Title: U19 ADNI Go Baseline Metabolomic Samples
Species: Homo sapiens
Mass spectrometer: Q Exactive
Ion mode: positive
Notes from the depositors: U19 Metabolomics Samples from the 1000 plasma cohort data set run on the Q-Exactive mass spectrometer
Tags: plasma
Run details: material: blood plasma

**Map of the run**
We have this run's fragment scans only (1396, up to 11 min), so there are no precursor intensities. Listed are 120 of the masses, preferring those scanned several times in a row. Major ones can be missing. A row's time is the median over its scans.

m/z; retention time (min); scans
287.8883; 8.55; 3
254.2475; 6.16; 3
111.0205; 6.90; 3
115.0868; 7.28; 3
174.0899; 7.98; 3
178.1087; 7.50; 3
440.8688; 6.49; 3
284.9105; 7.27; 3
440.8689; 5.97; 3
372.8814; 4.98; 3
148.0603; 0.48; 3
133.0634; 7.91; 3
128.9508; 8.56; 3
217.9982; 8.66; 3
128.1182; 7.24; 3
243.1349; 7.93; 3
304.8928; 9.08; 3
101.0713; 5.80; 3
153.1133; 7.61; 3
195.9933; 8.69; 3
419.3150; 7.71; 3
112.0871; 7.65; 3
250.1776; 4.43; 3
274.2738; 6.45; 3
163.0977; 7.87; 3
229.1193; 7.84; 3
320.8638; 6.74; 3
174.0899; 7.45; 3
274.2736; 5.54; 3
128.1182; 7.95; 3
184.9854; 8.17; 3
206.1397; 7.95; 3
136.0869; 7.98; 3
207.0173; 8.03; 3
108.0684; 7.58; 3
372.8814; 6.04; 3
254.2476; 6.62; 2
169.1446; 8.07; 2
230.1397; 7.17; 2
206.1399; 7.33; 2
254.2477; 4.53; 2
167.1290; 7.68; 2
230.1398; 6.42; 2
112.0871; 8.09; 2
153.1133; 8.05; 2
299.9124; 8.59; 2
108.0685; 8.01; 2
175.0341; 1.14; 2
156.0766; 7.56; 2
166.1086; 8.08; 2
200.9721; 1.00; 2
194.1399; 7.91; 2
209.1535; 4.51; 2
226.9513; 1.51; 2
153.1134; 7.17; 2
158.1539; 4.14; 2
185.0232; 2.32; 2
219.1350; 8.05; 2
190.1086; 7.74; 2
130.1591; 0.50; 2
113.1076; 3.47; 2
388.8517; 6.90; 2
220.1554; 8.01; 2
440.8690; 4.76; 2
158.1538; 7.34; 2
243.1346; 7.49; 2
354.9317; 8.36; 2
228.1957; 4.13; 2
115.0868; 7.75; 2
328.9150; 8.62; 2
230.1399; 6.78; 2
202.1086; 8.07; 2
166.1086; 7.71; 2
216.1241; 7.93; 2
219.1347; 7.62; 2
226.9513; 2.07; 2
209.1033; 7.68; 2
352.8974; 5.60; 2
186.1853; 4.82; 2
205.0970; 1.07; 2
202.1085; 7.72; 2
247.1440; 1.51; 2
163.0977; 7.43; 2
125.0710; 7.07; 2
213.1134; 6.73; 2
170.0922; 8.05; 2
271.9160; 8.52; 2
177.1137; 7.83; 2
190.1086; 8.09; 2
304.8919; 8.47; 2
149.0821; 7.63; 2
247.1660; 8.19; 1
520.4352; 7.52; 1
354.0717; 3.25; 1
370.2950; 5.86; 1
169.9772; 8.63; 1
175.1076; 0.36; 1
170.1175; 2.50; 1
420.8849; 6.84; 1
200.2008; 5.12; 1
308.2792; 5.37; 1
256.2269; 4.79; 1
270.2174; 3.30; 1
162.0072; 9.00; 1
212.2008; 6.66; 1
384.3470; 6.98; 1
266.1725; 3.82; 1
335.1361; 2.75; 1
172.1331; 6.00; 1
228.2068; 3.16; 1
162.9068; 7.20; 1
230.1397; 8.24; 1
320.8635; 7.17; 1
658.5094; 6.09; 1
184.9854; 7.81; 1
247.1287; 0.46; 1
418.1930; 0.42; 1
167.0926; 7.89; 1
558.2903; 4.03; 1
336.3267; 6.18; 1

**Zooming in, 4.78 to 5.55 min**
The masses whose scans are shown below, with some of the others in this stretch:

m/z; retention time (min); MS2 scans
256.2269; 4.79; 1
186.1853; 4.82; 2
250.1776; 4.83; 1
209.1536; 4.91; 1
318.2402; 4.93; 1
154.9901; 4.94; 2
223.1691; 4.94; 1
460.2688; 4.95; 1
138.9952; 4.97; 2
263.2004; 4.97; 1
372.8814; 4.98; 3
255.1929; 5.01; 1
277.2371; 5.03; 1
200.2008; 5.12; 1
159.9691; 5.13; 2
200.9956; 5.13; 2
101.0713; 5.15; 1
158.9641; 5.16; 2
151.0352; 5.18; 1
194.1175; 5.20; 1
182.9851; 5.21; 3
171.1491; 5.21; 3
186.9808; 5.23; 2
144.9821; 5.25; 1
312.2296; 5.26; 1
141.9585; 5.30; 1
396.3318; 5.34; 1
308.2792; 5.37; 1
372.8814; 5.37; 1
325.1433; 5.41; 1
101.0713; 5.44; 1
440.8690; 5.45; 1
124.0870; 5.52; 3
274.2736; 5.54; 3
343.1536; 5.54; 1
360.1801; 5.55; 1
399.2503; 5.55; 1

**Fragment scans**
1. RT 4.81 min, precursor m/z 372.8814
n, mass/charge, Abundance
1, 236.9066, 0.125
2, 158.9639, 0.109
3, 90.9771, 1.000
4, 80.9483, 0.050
Reads as inorganic or metal-containing ion. (p = 0.80)

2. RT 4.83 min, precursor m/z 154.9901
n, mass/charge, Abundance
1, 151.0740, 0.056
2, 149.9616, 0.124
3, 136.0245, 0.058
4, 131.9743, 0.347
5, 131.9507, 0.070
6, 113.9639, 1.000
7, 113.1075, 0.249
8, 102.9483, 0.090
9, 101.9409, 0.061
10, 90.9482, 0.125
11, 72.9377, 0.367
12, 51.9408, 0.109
Reads as inorganic or metal-containing ion. (p = 0.80)

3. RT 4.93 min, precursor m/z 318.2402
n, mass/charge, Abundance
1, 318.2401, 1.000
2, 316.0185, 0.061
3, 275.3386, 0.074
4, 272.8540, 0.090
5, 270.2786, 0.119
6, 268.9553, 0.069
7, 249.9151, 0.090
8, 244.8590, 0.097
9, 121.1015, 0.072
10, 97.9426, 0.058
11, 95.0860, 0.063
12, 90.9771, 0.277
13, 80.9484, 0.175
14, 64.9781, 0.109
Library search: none. No formula scored well. Low-mass fragments fit 121.1015 C9H13+, 95.0860 C7H11+.

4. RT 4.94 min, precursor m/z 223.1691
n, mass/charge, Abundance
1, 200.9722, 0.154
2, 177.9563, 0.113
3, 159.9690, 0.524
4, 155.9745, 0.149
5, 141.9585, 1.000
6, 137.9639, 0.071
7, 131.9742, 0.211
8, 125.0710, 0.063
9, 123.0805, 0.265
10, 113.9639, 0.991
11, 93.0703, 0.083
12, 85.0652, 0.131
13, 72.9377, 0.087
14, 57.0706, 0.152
C14H23O2+; most likely C14H22O2 as [M+H]+. No structure assigned. Much of the strong signal is not assigned to this ion.

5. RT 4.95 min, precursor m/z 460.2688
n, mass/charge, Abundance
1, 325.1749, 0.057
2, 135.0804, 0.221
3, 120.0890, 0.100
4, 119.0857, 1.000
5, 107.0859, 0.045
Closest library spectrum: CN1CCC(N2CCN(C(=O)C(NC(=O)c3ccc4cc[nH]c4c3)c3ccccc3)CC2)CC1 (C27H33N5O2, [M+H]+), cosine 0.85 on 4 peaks; too weak to name it. No formula scored well. Low-mass fragments fit 135.0804 C9H11O+, 119.0857 C9H11+.

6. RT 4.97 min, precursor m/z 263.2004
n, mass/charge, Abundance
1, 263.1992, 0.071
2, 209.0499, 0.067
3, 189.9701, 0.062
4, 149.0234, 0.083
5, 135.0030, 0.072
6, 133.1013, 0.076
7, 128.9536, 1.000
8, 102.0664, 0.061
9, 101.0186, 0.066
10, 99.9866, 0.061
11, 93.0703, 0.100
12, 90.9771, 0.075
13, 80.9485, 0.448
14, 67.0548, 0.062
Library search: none. No formula scored well. Low-mass fragments fit 133.1013 C10H13+, 93.0703 C7H9+.

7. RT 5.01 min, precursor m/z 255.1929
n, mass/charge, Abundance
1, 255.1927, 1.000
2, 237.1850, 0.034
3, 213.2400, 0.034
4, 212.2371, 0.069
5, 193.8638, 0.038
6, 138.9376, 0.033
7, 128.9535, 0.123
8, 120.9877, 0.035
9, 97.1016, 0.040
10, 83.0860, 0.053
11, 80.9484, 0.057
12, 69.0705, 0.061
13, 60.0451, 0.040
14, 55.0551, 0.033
The ion is C13H28NaO3+. Another ion of the same compound would help confirm this.

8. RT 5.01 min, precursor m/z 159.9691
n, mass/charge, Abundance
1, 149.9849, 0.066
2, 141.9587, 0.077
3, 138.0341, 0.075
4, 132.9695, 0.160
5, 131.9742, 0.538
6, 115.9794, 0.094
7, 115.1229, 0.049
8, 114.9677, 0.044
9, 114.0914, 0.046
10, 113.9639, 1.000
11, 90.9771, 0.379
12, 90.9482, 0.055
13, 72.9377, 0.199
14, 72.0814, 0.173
Reads as inorganic or metal-containing ion. (p = 0.80)

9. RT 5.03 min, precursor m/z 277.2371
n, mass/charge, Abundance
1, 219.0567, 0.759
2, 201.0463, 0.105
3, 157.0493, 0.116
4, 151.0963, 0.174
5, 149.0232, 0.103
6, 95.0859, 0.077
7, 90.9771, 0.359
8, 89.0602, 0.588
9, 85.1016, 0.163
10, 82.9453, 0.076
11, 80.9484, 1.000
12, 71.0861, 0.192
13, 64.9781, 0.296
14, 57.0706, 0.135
The ion is C15H33O4+. Much of the strong signal is not assigned to this ion.

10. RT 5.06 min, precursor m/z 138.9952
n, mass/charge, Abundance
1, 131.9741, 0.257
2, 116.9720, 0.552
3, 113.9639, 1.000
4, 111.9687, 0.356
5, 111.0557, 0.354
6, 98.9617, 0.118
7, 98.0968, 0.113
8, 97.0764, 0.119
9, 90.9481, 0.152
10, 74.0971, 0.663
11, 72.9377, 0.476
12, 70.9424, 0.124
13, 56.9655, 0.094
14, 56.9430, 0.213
Reads as inorganic or metal-containing ion. (p = 0.80)

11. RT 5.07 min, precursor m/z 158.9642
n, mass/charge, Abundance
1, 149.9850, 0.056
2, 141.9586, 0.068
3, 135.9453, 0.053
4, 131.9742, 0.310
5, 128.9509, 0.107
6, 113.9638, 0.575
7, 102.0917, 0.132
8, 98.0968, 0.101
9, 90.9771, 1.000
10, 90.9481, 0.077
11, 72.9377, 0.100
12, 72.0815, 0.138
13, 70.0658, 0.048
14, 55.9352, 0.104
Reads as salt cluster ion. (p = 0.80)

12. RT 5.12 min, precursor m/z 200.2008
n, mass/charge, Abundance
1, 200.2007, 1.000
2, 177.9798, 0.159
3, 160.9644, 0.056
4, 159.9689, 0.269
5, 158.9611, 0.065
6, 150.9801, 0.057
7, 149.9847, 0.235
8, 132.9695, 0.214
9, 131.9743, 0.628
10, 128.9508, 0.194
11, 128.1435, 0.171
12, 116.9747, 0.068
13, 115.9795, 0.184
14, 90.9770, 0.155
The ion is C12H26NO+. A better scan would help confirm this. Much of the strong signal is not assigned to this ion.

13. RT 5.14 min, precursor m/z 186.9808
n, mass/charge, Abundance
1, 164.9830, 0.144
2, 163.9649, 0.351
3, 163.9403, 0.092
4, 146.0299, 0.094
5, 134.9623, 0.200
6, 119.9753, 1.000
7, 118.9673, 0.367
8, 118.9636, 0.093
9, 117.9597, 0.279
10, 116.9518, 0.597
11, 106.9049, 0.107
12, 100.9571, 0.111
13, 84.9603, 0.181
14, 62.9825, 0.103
Reads as inorganic or metal-containing ion. (p = 0.80)

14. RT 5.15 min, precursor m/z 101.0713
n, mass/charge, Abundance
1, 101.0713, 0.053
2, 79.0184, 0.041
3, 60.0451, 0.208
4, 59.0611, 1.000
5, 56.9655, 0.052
C4H9N2O+; most likely C4H8N2O as [M+H]+. No structure assigned. (p = 0.80).
Chance of each structure for C4H8N2O [M+H]+: N-(1-aminoethenyl)acetamide, C=C(N)NC(C)=O 19%; N-(methyliminomethyl)acetamide, CN=CNC(C)=O 7%; none of these 74%
Peak formulas, by exact mass: 101.0713 precursor; 60.0451 C2H6NO+; 59.0611 C2H7N2+

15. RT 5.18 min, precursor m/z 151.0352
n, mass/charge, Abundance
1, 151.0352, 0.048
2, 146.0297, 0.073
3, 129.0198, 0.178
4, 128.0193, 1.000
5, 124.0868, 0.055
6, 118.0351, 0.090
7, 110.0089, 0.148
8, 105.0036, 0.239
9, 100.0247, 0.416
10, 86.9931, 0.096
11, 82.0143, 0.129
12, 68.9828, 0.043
Probably not a sample metabolite as such: magnesium adduct ion, MgC5H7N2O2+. (p = 0.79)

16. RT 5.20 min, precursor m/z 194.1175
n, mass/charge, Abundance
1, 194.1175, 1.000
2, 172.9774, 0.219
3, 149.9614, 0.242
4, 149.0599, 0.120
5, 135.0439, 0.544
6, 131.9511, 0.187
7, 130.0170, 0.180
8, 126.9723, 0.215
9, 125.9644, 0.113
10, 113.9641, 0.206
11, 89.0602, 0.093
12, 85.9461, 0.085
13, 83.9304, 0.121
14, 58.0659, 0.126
The ion is C11H16NO2+. A better scan would help confirm this.

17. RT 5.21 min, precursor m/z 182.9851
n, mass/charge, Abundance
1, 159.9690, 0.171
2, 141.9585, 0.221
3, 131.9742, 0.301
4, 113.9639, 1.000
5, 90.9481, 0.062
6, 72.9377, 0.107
Reads as inorganic or metal-containing ion. (p = 0.80)

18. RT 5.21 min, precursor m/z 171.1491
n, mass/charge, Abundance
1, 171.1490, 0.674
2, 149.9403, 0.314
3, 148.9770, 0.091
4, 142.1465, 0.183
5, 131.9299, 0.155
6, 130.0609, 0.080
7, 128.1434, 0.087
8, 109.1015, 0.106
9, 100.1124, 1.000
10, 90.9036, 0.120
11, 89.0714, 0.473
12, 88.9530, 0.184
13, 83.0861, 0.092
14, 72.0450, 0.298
C9H19N2O+; most likely C9H18N2O as [M+H]+. No structure assigned. (p = 0.88).
Chance of each structure for C9H18N2O [M+H]+: 2-amino-N-cyclohexylpropanamide, CC(N)C(=O)NC1CCCCC1 21%; none of these 79%
Peak formulas, by exact mass: 171.1490 precursor; 128.1434 C8H18N+; 109.1015 C8H13+; 100.1124 C6H14N+; 89.0714 C3H9N2O+; 83.0861 C6H11+; 72.0450 C3H6NO+

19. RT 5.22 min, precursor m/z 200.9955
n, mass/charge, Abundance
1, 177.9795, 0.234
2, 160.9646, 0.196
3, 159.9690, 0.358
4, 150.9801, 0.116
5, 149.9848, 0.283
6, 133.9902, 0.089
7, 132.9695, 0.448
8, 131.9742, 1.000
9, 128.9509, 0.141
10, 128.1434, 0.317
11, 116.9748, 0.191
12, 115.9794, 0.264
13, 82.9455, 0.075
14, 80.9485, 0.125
Reads as inorganic or metal-containing ion. (p = 0.80)

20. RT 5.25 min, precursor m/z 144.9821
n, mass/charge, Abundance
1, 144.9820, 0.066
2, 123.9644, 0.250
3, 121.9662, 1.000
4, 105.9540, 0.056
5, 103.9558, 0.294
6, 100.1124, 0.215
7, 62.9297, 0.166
Reads as inorganic or metal-containing ion. (p = 0.80)

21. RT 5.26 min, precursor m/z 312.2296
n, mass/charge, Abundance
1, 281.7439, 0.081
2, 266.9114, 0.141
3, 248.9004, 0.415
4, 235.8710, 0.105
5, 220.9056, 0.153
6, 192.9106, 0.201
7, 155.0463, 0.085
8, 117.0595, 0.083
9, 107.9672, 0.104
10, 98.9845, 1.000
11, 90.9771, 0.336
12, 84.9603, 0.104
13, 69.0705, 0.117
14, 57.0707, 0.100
Tentative composition C14H35NO4P+. Much of the strong signal is not assigned to this ion.

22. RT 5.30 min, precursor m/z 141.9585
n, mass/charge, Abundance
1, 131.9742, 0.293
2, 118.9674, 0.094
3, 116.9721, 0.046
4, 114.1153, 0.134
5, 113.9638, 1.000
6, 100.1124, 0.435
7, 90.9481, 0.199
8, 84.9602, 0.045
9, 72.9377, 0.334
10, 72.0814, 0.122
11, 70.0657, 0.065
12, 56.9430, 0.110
Reads as inorganic or metal-containing ion. (p = 0.80)

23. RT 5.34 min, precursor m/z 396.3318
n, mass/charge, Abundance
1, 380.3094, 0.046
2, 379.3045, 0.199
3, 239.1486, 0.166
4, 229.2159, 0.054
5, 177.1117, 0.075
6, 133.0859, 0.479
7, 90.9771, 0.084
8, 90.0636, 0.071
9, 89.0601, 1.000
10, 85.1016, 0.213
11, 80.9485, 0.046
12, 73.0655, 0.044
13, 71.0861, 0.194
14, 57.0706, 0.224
Tentatively 2-[2-[2-[2-(2-decoxyethoxy)ethoxy]ethoxy]ethoxy]ethanol, CCCCCCCCCCOCCOCCOCCOCCOCCO or a related isomer (C20H42O6, [M+NH4]+). (p = 0.52). Likely class: Organooxygen compounds.
Peak formulas, by exact mass: 239.1486 C10H23O6+; 177.1117 C8H17O4+; 133.0859 C6H13O3+; 89.0601 C4H9O2+; 85.1016 C6H13+; 73.0655 C4H9O+; 71.0861 C5H11+; 57.0706 C4H9+

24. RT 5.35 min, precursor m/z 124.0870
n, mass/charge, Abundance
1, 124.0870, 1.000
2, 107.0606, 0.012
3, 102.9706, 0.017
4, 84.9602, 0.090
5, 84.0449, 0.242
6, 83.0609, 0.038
Tentative composition C6H10N3+.

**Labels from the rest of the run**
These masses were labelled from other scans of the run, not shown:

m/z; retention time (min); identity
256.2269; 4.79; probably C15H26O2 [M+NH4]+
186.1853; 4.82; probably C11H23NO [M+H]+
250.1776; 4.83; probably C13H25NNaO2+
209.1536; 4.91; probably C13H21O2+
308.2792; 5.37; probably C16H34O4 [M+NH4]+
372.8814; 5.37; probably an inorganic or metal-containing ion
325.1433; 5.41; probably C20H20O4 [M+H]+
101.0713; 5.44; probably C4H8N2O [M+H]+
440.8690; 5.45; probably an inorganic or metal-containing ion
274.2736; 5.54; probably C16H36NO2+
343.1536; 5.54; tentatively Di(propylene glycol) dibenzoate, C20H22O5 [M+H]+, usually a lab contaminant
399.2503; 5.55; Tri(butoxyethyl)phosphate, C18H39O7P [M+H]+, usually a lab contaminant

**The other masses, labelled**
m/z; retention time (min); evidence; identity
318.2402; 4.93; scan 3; unlabelled
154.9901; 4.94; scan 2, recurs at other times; probably an inorganic or metal-containing ion (perhaps background, or a peak's tail)
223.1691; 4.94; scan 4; probably C14H22O2 [M+H]+ (the spectrum may be mixed)
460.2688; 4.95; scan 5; unlabelled
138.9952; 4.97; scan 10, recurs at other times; probably an inorganic or metal-containing ion (perhaps background, or a peak's tail)
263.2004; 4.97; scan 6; unlabelled
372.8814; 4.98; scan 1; probably an inorganic or metal-containing ion
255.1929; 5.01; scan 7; probably C13H28NaO3+
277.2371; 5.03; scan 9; probably C15H33O4+ (the spectrum may be mixed)
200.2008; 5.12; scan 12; probably C12H26NO+ (the spectrum may be mixed)
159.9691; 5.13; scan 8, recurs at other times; probably an inorganic or metal-containing ion (perhaps background, or a peak's tail)
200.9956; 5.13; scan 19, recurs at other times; probably an inorganic or metal-containing ion (perhaps background, or a peak's tail)
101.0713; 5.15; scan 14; probably C4H8N2O [M+H]+
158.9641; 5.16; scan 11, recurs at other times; probably a salt cluster ion (perhaps background, or a peak's tail)
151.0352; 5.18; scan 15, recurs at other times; probably a magnesium adduct ion (perhaps background, or a peak's tail)
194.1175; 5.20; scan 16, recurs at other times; probably C11H16NO2+ (perhaps background, or a peak's tail)
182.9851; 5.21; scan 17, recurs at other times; probably an inorganic or metal-containing ion (perhaps background, or a peak's tail)
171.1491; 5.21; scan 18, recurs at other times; probably C9H18N2O [M+H]+ (perhaps background, or a peak's tail)
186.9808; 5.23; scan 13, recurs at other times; probably an inorganic or metal-containing ion (perhaps background, or a peak's tail)
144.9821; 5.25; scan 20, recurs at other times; probably an inorganic or metal-containing ion (perhaps background, or a peak's tail)
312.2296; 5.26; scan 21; tentatively C14H35NO4P+ (the spectrum may be mixed)
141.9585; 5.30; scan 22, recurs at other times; probably an inorganic or metal-containing ion (perhaps background, or a peak's tail)
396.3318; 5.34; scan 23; tentatively 2-[2-[2-[2-(2-decoxyethoxy)ethoxy]ethoxy]ethoxy]ethanol or an isomer, C20H42O6 [M+NH4]+, usually a lab contaminant
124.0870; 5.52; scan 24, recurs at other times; tentatively C6H10N3+ (perhaps background, or a peak's tail)
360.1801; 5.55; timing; probably [M+NH4]+ of the molecule that gives 343.1536 (tentatively Di(propylene glycol) dibenzoate), usually a lab contaminant

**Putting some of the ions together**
- At 5.54 min, 2 masses probably come from one molecule, tentatively Di(propylene glycol) dibenzoate (C20H22O5), usually a lab contaminant: 343.1536 [M+H]+ and 360.1801 [M+NH4]+.